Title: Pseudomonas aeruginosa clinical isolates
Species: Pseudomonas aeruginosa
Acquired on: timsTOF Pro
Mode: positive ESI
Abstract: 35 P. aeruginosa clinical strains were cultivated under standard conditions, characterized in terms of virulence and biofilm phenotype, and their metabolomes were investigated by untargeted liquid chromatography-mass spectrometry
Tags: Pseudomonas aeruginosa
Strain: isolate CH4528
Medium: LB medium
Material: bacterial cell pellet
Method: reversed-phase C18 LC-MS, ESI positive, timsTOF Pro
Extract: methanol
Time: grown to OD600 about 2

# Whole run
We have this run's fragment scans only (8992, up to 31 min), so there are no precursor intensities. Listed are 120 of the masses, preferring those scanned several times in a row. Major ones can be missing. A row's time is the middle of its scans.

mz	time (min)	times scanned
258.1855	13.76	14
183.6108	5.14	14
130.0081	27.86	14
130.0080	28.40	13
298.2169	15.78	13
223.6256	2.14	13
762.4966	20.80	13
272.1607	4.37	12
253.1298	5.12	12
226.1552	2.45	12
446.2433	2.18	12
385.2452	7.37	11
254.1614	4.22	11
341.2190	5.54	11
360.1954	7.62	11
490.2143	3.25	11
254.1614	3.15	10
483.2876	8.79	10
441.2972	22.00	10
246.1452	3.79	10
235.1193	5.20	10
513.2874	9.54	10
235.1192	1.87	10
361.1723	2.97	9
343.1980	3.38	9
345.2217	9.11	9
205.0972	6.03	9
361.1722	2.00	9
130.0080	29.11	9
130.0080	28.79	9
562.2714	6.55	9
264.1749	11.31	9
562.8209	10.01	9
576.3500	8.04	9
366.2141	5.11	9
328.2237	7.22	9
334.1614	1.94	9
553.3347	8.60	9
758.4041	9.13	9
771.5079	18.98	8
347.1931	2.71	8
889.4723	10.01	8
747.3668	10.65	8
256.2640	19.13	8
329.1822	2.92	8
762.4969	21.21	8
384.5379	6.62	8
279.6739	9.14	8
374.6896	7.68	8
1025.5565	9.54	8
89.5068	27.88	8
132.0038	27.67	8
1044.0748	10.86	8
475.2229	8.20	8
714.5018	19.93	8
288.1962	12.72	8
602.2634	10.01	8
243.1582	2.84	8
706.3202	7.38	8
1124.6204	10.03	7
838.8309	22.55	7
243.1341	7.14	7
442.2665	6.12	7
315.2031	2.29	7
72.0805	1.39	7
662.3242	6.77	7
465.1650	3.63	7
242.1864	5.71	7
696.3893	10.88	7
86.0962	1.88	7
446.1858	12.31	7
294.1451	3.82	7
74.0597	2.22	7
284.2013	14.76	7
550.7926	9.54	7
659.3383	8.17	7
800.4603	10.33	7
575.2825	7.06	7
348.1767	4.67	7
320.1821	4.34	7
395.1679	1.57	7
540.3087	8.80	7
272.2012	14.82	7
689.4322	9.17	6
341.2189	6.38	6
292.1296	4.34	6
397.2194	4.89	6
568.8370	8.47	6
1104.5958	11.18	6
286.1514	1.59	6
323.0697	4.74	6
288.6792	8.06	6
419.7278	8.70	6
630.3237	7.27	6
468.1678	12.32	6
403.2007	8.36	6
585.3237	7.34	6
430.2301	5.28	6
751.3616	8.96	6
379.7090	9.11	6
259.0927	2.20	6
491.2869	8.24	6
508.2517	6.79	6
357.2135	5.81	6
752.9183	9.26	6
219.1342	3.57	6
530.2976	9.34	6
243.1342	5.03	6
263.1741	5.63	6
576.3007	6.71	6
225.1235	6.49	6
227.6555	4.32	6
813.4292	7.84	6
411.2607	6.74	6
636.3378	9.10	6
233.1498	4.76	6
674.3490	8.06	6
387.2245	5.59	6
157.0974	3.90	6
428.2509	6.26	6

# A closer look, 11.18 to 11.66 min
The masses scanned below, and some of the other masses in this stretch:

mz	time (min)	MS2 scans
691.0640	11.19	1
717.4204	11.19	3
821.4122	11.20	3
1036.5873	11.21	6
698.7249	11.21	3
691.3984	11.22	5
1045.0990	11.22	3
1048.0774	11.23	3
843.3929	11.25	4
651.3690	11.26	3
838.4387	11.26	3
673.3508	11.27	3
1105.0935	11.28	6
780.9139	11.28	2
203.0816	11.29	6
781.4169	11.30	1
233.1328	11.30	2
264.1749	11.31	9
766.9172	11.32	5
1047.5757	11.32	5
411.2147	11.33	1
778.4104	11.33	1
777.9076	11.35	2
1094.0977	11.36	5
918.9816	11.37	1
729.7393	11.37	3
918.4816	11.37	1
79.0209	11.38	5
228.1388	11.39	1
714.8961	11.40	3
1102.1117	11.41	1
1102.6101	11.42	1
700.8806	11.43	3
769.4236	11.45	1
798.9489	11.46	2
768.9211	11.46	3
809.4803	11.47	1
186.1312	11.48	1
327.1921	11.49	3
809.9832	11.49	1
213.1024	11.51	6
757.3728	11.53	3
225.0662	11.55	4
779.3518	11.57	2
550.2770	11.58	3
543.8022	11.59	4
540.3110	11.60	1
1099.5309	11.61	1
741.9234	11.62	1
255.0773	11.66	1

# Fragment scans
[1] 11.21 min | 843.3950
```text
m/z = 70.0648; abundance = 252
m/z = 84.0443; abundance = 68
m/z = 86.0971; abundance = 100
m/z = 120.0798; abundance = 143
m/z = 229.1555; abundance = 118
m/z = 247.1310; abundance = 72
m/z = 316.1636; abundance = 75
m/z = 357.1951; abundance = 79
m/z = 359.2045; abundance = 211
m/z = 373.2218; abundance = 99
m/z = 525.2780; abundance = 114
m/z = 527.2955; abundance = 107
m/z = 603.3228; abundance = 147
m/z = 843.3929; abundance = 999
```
Fragments with one fitting formula: 86.0971 C5H12N+, 84.0443 C4H6NO+, 70.0648 C4H8N+. No formula scored well. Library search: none.

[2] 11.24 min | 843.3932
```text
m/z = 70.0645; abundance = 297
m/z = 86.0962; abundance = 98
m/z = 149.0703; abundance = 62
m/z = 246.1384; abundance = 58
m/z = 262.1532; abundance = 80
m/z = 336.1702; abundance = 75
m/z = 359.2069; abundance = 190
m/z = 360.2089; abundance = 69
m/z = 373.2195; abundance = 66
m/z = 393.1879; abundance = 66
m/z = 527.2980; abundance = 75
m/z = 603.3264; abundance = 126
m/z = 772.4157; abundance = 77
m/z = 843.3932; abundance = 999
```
Fragments with one fitting formula: 86.0962 C5H12N+. No formula scored well. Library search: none.

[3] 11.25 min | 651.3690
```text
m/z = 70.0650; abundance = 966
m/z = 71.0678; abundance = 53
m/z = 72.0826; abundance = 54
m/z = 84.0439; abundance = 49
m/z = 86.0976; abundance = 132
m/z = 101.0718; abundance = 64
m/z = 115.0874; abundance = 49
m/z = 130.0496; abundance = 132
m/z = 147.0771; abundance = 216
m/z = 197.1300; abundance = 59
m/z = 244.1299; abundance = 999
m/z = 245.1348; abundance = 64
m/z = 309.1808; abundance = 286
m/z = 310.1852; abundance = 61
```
Best ion formula, uncertain: C31H51N6O9+.
Assigned peaks:
70.0650 C4H8N+
84.0439 C4H6NO+
101.0718 C4H9N2O+
115.0874 C5H11N2O+
130.0496 C5H8NO3+
147.0771 C5H11N2O3+
244.1299 C10H18N3O4+
309.1808 C16H25N2O4+

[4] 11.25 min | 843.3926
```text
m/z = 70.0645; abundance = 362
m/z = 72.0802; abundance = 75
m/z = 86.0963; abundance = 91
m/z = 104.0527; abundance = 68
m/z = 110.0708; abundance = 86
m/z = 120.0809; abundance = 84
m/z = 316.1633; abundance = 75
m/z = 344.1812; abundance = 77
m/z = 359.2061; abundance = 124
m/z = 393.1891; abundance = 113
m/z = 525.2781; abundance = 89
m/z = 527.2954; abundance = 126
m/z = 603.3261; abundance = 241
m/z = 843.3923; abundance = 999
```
Fragments with one fitting formula: 120.0809 C8H10N+, 110.0708 C5H8N3+, 86.0963 C5H12N+. No formula scored well. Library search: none.

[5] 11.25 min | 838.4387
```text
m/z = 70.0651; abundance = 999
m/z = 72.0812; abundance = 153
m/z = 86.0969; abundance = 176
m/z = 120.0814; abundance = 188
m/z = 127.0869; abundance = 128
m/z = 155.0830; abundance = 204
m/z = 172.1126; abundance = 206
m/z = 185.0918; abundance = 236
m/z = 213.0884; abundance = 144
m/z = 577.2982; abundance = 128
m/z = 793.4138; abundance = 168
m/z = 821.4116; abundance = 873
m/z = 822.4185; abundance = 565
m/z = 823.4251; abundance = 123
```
Neutral losses: NH3 to 821.4116. Fragments with one fitting formula: 172.1126 C12H14N+, 127.0869 C6H11N2O+, 120.0814 C8H10N+, 86.0969 C5H12N+, 72.0812 C4H10N+, 70.0651 C4H8N+. No formula scored well. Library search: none.

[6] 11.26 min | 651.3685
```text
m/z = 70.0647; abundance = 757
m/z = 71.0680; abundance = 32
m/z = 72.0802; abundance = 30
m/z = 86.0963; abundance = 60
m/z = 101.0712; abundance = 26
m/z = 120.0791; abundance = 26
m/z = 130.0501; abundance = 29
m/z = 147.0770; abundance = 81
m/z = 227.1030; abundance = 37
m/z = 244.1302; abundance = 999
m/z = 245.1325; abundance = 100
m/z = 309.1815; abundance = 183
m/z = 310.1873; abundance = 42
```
Best ion formula, uncertain: C31H51N6O9+.
Assigned peaks:
70.0647 C4H8N+
86.0963 C5H12N+
147.0770 C5H11N2O3+
244.1302 C10H18N3O4+

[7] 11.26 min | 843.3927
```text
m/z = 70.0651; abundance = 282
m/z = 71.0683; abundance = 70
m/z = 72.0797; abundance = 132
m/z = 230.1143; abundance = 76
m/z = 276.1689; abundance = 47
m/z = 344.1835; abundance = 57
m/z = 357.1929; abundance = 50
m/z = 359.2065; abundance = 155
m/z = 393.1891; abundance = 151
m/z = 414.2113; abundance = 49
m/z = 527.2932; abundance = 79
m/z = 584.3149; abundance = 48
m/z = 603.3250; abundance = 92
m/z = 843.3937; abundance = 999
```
Fragments with one fitting formula: 70.0651 C4H8N+. No formula scored well. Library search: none.

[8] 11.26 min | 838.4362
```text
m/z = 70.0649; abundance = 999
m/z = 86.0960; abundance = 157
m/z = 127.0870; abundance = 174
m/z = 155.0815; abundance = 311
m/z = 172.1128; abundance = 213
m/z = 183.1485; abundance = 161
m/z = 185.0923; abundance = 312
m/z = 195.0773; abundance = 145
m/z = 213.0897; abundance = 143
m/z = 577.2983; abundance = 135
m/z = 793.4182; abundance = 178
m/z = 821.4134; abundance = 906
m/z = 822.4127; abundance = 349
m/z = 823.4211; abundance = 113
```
Fragments with one fitting formula: 172.1128 C12H14N+, 155.0815 C7H11N2O2+, 127.0870 C6H11N2O+, 86.0960 C5H12N+, 70.0649 C4H8N+. No formula scored well. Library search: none.

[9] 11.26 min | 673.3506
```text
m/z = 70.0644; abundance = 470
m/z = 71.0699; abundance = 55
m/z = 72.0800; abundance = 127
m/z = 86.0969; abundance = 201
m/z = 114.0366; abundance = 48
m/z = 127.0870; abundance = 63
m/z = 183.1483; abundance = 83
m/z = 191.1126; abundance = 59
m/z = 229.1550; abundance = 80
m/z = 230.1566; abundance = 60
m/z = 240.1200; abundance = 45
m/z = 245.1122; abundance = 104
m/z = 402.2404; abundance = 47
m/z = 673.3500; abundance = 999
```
Best ion formula, uncertain: C31H50N6NaO9+. This ion alone may not settle the call.
Assigned peaks:
70.0644 C4H8N+
72.0800 C4H10N+
86.0969 C5H12N+
127.0870 C6H11N2O+
229.1550 C11H21N2O3+
245.1122 C9H14N6NaO+
673.3500 C31H50N6NaO9+ precursor

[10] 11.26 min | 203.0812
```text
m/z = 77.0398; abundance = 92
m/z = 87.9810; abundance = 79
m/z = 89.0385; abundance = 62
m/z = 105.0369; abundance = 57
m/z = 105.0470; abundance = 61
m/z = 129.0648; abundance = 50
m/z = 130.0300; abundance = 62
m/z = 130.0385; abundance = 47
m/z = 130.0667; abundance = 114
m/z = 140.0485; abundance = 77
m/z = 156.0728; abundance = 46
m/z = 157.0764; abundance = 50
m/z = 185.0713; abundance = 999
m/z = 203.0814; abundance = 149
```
Tentatively Vasicinone, O=c1c2ccccc2nc2n1CCC2O (C11H10N2O2, [M+H]+). A better scan would help confirm this.
Assigned peaks:
89.0385 C7H5+ loss of C4H6N2O2
157.0764 C10H9N2+ loss of CH2O2
185.0713 C11H9N2O+ loss of H2O
203.0814 C11H11N2O2+ precursor
Possible structures for C11H10N2O2 [M+H]+ (probability):
63% Vasicinone, O=c1c2ccccc2nc2n1CCC2O
37% none of these

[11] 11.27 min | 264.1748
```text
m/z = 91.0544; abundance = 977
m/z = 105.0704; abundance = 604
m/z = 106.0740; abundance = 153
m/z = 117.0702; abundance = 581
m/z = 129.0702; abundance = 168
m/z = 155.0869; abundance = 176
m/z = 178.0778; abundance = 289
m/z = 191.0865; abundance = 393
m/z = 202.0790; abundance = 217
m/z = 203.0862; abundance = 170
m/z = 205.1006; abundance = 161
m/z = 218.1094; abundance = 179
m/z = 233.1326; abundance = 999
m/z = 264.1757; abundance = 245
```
Likely Nortriptyline, CNCCC=C1c2ccccc2CCc2ccccc21 (C19H21N, [M+H]+). Class: Dibenzocycloheptenes.
Assigned peaks:
91.0544 C7H7+ benzyl/tropylium
105.0704 C8H9+ loss of C11H13N
117.0702 C9H9+ loss of C10H13N
129.0702 C10H9+ loss of C9H13N
178.0778 C14H10+•
191.0865 C15H11+ loss of C4H11N
205.1006 C16H13+ (*C=C1c2ccccc2CCc2ccccc21)
218.1094 C17H14+•
233.1326 C18H17+ loss of CH5N
264.1757 C19H22N+ precursor
Possible structures for C19H21N [M+H]+ (probability):
72% Nortriptyline, CNCCC=C1c2ccccc2CCc2ccccc21
28% none of these

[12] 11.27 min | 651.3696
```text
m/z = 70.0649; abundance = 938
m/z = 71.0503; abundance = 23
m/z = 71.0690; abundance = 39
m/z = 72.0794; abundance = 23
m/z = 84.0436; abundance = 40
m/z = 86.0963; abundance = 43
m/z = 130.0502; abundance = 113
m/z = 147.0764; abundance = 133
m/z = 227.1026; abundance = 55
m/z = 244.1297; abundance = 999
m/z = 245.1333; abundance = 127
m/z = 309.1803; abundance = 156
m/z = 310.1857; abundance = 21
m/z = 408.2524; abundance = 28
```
Best ion formula, uncertain: C31H51N6O9+.
Assigned peaks:
70.0649 C4H8N+
86.0963 C5H12N+
130.0502 C5H8NO3+
147.0764 C5H11N2O3+
227.1026 C10H15N2O4+
244.1297 C10H18N3O4+
309.1803 C16H25N2O4+

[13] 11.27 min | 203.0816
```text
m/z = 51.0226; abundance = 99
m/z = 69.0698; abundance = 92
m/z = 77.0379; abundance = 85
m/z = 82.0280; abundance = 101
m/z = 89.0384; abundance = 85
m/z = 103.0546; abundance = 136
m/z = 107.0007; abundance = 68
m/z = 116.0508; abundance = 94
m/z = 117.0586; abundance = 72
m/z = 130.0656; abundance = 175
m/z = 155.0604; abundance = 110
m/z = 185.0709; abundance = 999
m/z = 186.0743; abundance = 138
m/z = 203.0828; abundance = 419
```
Tentatively Vasicinone, O=c1c2ccccc2nc2n1CCC2O (C11H10N2O2, [M+H]+).
Assigned peaks:
51.0226 C4H3+ loss of C7H8N2O2
77.0379 C6H5+ loss of C5H6N2O2
82.0280 C4H4NO+ loss of C7H7NO
89.0384 C7H5+ loss of C4H6N2O2
103.0546 C8H7+ loss of C3H4N2O2
130.0656 C9H8N+ loss of C2H3NO2
155.0604 C10H7N2+ loss of CH4O2
185.0709 C11H9N2O+ loss of H2O
203.0828 C11H11N2O2+ precursor
Possible structures for C11H10N2O2 [M+H]+ (probability):
58% Vasicinone, O=c1c2ccccc2nc2n1CCC2O
42% none of these

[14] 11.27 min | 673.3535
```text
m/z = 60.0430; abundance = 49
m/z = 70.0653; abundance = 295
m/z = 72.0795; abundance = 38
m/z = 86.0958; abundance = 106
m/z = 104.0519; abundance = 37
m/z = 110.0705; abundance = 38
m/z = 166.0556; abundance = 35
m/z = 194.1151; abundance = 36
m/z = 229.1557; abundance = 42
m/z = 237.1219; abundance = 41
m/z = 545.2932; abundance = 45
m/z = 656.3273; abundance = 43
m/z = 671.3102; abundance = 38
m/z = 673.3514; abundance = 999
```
Best ion formula, uncertain: C31H50N6NaO9+. This ion alone may not settle the call.
Assigned peaks:
70.0653 C4H8N+
86.0958 C5H12N+
194.1151 C9H17NNaO2+
237.1219 C10H18N2NaO3+
656.3273 C31H47N5NaO9+ loss of NH3
673.3514 C31H50N6NaO9+ precursor

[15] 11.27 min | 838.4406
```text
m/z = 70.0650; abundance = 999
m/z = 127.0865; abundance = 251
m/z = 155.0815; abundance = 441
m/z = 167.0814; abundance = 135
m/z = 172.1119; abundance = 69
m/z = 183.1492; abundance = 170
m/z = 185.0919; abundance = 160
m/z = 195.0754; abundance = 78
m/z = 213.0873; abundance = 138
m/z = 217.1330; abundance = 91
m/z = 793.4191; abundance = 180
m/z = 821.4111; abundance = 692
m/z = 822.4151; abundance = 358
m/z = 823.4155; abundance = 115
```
Neutral losses: CH3NO to 793.4191. Fragments with one fitting formula: 172.1119 C12H14N+, 167.0814 C8H11N2O2+, 155.0815 C7H11N2O2+, 127.0865 C6H11N2O+, 70.0650 C4H8N+. No formula scored well. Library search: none.

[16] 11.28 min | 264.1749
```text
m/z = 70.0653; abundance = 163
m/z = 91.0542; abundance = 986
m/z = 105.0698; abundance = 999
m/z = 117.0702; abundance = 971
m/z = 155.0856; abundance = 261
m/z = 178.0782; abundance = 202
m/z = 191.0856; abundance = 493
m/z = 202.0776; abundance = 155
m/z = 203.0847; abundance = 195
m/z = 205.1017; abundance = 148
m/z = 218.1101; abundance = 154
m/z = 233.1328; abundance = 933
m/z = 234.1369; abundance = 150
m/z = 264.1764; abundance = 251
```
Likely Nortriptyline, CNCCC=C1c2ccccc2CCc2ccccc21 (C19H21N, [M+H]+). Class: Dibenzocycloheptenes.
Assigned peaks:
70.0653 C4H8N+ loss of C15H14
91.0542 C7H7+ benzyl/tropylium
105.0698 C8H9+ loss of C11H13N
117.0702 C9H9+ loss of C10H13N
155.0856 C12H11+ loss of C7H11N
178.0782 C14H10+•
191.0856 C15H11+ loss of C4H11N
205.1017 C16H13+ (*C=C1c2ccccc2CCc2ccccc21)
218.1101 C17H14+•
233.1328 C18H17+ loss of CH5N
264.1764 C19H22N+ precursor
Possible structures for C19H21N [M+H]+ (probability):
73% Nortriptyline, CNCCC=C1c2ccccc2CCc2ccccc21
27% none of these

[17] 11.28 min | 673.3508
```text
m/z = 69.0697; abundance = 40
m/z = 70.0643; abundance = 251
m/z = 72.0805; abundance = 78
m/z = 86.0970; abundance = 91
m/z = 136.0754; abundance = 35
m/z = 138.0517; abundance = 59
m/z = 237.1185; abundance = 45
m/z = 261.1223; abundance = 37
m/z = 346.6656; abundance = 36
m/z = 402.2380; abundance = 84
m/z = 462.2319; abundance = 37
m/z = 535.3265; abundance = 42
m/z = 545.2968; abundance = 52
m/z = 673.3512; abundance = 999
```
Best ion formula, uncertain: C31H50N6NaO9+. This ion alone may not settle the call.
Assigned peaks:
69.0697 C5H9+
70.0643 C4H8N+
72.0805 C4H10N+
86.0970 C5H12N+
136.0754 C8H10NO+
462.2319 C20H33N5NaO6+
673.3512 C31H50N6NaO9+ precursor

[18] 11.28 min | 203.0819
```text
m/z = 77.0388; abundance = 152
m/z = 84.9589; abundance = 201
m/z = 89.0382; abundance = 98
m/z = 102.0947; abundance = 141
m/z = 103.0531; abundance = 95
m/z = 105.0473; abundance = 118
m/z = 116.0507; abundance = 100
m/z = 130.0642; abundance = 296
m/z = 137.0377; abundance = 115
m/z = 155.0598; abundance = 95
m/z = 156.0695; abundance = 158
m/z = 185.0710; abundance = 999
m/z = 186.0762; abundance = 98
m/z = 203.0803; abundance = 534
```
Tentatively Vasicinone, O=c1c2ccccc2nc2n1CCC2O (C11H10N2O2, [M+H]+).
Assigned peaks:
77.0388 C6H5+ loss of C5H6N2O2
89.0382 C7H5+ loss of C4H6N2O2
155.0598 C10H7N2+ loss of CH4O2
185.0710 C11H9N2O+ loss of H2O
203.0803 C11H11N2O2+ precursor
Possible structures for C11H10N2O2 [M+H]+ (probability):
68% Vasicinone, O=c1c2ccccc2nc2n1CCC2O
32% none of these

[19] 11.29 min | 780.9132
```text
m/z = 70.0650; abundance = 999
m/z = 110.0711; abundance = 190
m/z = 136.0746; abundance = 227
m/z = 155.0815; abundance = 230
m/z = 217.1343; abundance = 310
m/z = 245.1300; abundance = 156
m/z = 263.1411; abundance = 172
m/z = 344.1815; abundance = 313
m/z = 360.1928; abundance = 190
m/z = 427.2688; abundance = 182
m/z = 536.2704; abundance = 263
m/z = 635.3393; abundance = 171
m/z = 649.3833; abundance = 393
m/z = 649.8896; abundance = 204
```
Fragments with one fitting formula: 155.0815 C7H11N2O2+, 110.0711 C5H8N3+, 70.0650 C4H8N+. No formula scored well. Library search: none.

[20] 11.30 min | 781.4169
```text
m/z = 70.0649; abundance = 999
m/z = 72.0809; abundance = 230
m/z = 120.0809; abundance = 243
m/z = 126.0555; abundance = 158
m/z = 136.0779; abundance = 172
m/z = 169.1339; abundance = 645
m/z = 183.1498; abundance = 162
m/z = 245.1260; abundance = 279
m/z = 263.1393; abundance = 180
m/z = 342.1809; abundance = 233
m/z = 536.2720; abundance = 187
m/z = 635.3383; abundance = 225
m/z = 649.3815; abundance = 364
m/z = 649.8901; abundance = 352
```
Fragments with one fitting formula: 169.1339 C9H17N2O+, 126.0555 C6H8NO2+, 120.0809 C8H10N+, 72.0809 C4H10N+, 70.0649 C4H8N+. No formula scored well. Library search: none.

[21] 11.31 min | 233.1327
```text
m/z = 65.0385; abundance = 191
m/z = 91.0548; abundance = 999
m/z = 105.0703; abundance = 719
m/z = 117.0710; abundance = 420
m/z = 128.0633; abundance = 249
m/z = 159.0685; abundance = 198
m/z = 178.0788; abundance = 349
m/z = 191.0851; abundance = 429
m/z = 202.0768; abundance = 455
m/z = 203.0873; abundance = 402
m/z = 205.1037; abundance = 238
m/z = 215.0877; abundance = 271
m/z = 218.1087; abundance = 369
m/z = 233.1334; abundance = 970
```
The ion is C18H17+. A better scan would help confirm this.
Assigned peaks:
65.0385 C5H5+ loss of C13H12
91.0548 C7H7+ loss of C11H10
105.0703 C8H9+ loss of C10H8
117.0710 C9H9+ loss of C9H8
178.0788 C14H10+•
191.0851 C15H11+ loss of C3H6
218.1087 C17H14+•
233.1334 C18H17+ precursor
Possible structures (probability):
9% C=CC=C1c2ccccc2CCc2ccccc21 as [M+H]+
3% OCCC=C1c2ccccc2CCc2ccccc21 as [M+H-H2O]+
88% none of these

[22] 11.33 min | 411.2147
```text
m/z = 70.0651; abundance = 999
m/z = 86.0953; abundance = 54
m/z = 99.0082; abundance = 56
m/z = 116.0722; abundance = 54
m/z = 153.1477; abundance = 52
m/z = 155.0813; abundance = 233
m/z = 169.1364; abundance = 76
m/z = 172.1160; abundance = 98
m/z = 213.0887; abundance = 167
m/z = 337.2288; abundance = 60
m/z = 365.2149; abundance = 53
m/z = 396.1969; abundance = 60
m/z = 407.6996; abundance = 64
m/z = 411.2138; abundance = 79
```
Best ion formula, uncertain: C21H27N6O3+.
Assigned peaks:
70.0651 C4H8N+
99.0082 C4H3O3+
155.0813 C7H11N2O2+
213.0887 C10H9N6+ loss of C11H18O3
411.2138 C21H27N6O3+ precursor

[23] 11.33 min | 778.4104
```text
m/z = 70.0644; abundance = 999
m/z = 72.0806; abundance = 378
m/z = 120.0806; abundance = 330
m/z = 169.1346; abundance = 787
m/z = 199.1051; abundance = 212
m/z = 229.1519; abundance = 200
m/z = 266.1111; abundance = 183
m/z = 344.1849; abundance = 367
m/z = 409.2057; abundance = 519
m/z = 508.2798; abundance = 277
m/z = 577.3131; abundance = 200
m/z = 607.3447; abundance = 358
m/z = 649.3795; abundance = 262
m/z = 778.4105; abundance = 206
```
Fragments with one fitting formula: 120.0806 C8H10N+, 72.0806 C4H10N+. No formula scored well. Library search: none.

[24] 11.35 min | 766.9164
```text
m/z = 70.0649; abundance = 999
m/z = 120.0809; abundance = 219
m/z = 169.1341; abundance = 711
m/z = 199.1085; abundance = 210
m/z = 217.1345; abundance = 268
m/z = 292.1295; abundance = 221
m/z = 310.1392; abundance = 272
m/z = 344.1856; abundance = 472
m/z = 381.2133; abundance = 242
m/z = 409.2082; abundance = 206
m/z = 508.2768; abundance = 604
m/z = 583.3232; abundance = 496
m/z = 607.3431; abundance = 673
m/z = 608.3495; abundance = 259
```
Fragments with one fitting formula: 169.1341 C9H17N2O+, 120.0809 C8H10N+, 70.0649 C4H8N+. No formula scored well. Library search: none.

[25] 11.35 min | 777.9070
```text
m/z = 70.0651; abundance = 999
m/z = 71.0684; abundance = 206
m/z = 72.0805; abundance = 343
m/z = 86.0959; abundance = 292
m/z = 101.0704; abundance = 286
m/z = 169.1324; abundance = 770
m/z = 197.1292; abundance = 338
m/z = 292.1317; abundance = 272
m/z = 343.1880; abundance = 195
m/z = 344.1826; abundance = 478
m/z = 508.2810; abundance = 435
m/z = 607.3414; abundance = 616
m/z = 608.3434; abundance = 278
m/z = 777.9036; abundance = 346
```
Fragments with one fitting formula: 86.0959 C5H12N+, 72.0805 C4H10N+, 70.0651 C4H8N+. No formula scored well. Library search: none.

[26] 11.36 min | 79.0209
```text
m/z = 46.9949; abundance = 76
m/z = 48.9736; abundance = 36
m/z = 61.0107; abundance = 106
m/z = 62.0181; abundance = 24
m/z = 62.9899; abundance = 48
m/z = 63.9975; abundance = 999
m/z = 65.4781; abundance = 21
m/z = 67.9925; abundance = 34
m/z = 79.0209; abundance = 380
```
Likely Dimethyl sulfoxide, C[S+](C)[O-] (C2H6OS, [M+H]+).
Assigned peaks:
46.9949 CH3S+ loss of CH4O
61.0107 C2H5S+ loss of H2O
62.9899 CH3OS+ loss of CH4
79.0209 C2H7OS+ precursor
Possible structures for C2H6OS [M+H]+ (probability):
78% Dimethyl sulfoxide, C[S+](C)[O-]
22% none of these

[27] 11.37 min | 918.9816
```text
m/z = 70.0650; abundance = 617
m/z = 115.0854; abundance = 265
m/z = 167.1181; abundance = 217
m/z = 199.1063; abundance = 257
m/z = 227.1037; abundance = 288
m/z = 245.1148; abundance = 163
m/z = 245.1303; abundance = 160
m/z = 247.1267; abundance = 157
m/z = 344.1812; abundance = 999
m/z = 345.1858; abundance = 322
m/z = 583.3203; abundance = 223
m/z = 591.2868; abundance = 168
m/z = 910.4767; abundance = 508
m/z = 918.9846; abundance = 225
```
Fragments with one fitting formula: 167.1181 C9H15N2O+, 70.0650 C4H8N+. No formula scored well. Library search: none.

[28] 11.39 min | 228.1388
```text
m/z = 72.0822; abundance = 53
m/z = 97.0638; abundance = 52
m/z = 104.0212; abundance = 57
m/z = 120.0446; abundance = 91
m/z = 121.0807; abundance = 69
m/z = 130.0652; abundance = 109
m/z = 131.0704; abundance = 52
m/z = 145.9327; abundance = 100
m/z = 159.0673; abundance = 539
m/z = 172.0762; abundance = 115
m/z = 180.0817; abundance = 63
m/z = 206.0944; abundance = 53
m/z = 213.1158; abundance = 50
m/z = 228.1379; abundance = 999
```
C15H18NO+; most likely C15H17NO as [M+H]+. No structure assigned.
Assigned peaks:
120.0446 C7H6NO+ loss of C8H12
130.0652 C9H8N+ loss of C6H10O
159.0673 C10H9NO+•
172.0762 C11H10NO+ loss of C4H8
180.0817 C13H10N+
228.1379 C15H18NO+ precursor
Possible structures for C15H17NO [M+H]+ (probability):
38% 2-[(E)-3-methylpent-2-enyl]-1H-quinolin-4-one, CCC(C)=CCc1cc(=O)c2ccccc2[nH]1
4% CC=C1C2C=C(C)CC1c1ccc(=O)[nH]c1C2
3% 2,2-dimethyl-1,3,4,10-tetrahydroacridin-9-one, CC1(C)CCc2[nH]c3ccccc3c(=O)c2C1
55% none of these

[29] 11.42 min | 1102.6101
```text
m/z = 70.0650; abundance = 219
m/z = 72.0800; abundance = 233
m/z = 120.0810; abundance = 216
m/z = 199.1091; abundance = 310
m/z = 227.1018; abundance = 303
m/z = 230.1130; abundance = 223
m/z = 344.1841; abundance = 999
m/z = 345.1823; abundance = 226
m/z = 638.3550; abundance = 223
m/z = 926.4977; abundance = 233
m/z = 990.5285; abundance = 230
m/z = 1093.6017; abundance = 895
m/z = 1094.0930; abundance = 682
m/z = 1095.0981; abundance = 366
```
Fragments with one fitting formula: 120.0810 C8H10N+, 70.0650 C4H8N+. No formula scored well. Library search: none.

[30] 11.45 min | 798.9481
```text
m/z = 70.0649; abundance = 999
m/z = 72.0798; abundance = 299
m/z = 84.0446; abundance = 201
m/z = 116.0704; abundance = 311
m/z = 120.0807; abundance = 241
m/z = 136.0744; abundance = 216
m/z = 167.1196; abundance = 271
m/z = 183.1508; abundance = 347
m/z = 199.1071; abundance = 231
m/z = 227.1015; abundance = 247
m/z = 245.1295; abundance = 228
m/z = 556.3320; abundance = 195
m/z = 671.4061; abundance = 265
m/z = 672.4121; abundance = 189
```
Fragments with one fitting formula: 120.0807 C8H10N+, 116.0704 C5H10NO2+, 84.0446 C4H6NO+, 70.0649 C4H8N+. No formula scored well. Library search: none.

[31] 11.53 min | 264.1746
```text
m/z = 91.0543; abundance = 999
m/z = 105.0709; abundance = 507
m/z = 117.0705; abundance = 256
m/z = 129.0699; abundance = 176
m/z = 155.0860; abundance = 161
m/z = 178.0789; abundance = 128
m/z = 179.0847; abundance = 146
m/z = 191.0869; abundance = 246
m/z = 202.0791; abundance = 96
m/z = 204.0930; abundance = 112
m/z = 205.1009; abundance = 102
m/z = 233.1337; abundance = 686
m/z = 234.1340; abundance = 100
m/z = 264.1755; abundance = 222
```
The ion is C19H22N+. Class: Dibenzocycloheptenes.
Assigned peaks:
91.0543 C7H7+ loss of C12H15N
105.0709 C8H9+ loss of C11H13N
117.0705 C9H9+ loss of C10H13N
129.0699 C10H9+ loss of C9H13N
155.0860 C12H11+ loss of C7H11N
178.0789 C14H10+•
204.0930 C16H12+•
205.1009 C16H13+ loss of C3H9N
233.1337 C18H17+ loss of CH5N
264.1755 C19H22N+ precursor

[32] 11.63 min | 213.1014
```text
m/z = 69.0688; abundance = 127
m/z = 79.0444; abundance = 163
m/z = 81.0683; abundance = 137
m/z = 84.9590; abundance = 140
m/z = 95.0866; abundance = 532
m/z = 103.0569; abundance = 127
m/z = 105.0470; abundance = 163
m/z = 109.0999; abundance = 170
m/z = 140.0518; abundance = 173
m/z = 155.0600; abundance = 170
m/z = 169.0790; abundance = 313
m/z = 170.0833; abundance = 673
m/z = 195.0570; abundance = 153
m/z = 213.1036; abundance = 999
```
The ion is C13H13N2O+. A better scan would help confirm this.

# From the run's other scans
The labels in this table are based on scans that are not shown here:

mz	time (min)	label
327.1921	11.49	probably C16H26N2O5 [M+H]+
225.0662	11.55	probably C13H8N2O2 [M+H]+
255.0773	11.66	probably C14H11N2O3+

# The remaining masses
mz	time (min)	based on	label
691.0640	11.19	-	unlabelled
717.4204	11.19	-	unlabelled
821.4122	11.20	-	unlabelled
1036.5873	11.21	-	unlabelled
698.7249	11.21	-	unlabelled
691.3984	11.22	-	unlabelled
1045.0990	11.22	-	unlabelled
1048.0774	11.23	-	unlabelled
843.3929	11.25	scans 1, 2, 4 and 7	unlabelled
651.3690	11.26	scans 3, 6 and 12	tentatively C31H51N6O9+
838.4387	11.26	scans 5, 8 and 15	unlabelled
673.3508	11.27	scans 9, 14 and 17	tentatively C31H50N6NaO9+
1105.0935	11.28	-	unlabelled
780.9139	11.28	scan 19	unlabelled
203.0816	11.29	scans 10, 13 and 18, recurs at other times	tentatively Vasicinone, C11H10N2O2 [M+H]+ (perhaps background, or a peak's tail)
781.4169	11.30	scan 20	unlabelled
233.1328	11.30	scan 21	probably C18H17+
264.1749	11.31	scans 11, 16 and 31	likely Nortriptyline, C19H21N [M+H]+
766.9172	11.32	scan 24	unlabelled
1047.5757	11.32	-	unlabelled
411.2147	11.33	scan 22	tentatively C21H27N6O3+
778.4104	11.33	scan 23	unlabelled
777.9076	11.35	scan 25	unlabelled
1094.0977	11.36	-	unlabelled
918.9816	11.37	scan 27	unlabelled
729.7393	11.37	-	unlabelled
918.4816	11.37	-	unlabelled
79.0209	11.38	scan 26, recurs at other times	likely Dimethyl sulfoxide, C2H6OS [M+H]+, usually a lab contaminant (perhaps background, or a peak's tail)
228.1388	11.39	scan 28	probably C15H17NO [M+H]+
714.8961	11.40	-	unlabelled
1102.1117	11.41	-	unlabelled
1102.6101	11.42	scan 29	unlabelled
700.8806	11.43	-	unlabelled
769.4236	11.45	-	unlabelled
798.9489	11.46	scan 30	unlabelled
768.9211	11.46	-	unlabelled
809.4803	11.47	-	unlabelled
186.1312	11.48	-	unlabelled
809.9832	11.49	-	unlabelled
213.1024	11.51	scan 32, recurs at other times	probably C13H13N2O+ (perhaps background, or a peak's tail)
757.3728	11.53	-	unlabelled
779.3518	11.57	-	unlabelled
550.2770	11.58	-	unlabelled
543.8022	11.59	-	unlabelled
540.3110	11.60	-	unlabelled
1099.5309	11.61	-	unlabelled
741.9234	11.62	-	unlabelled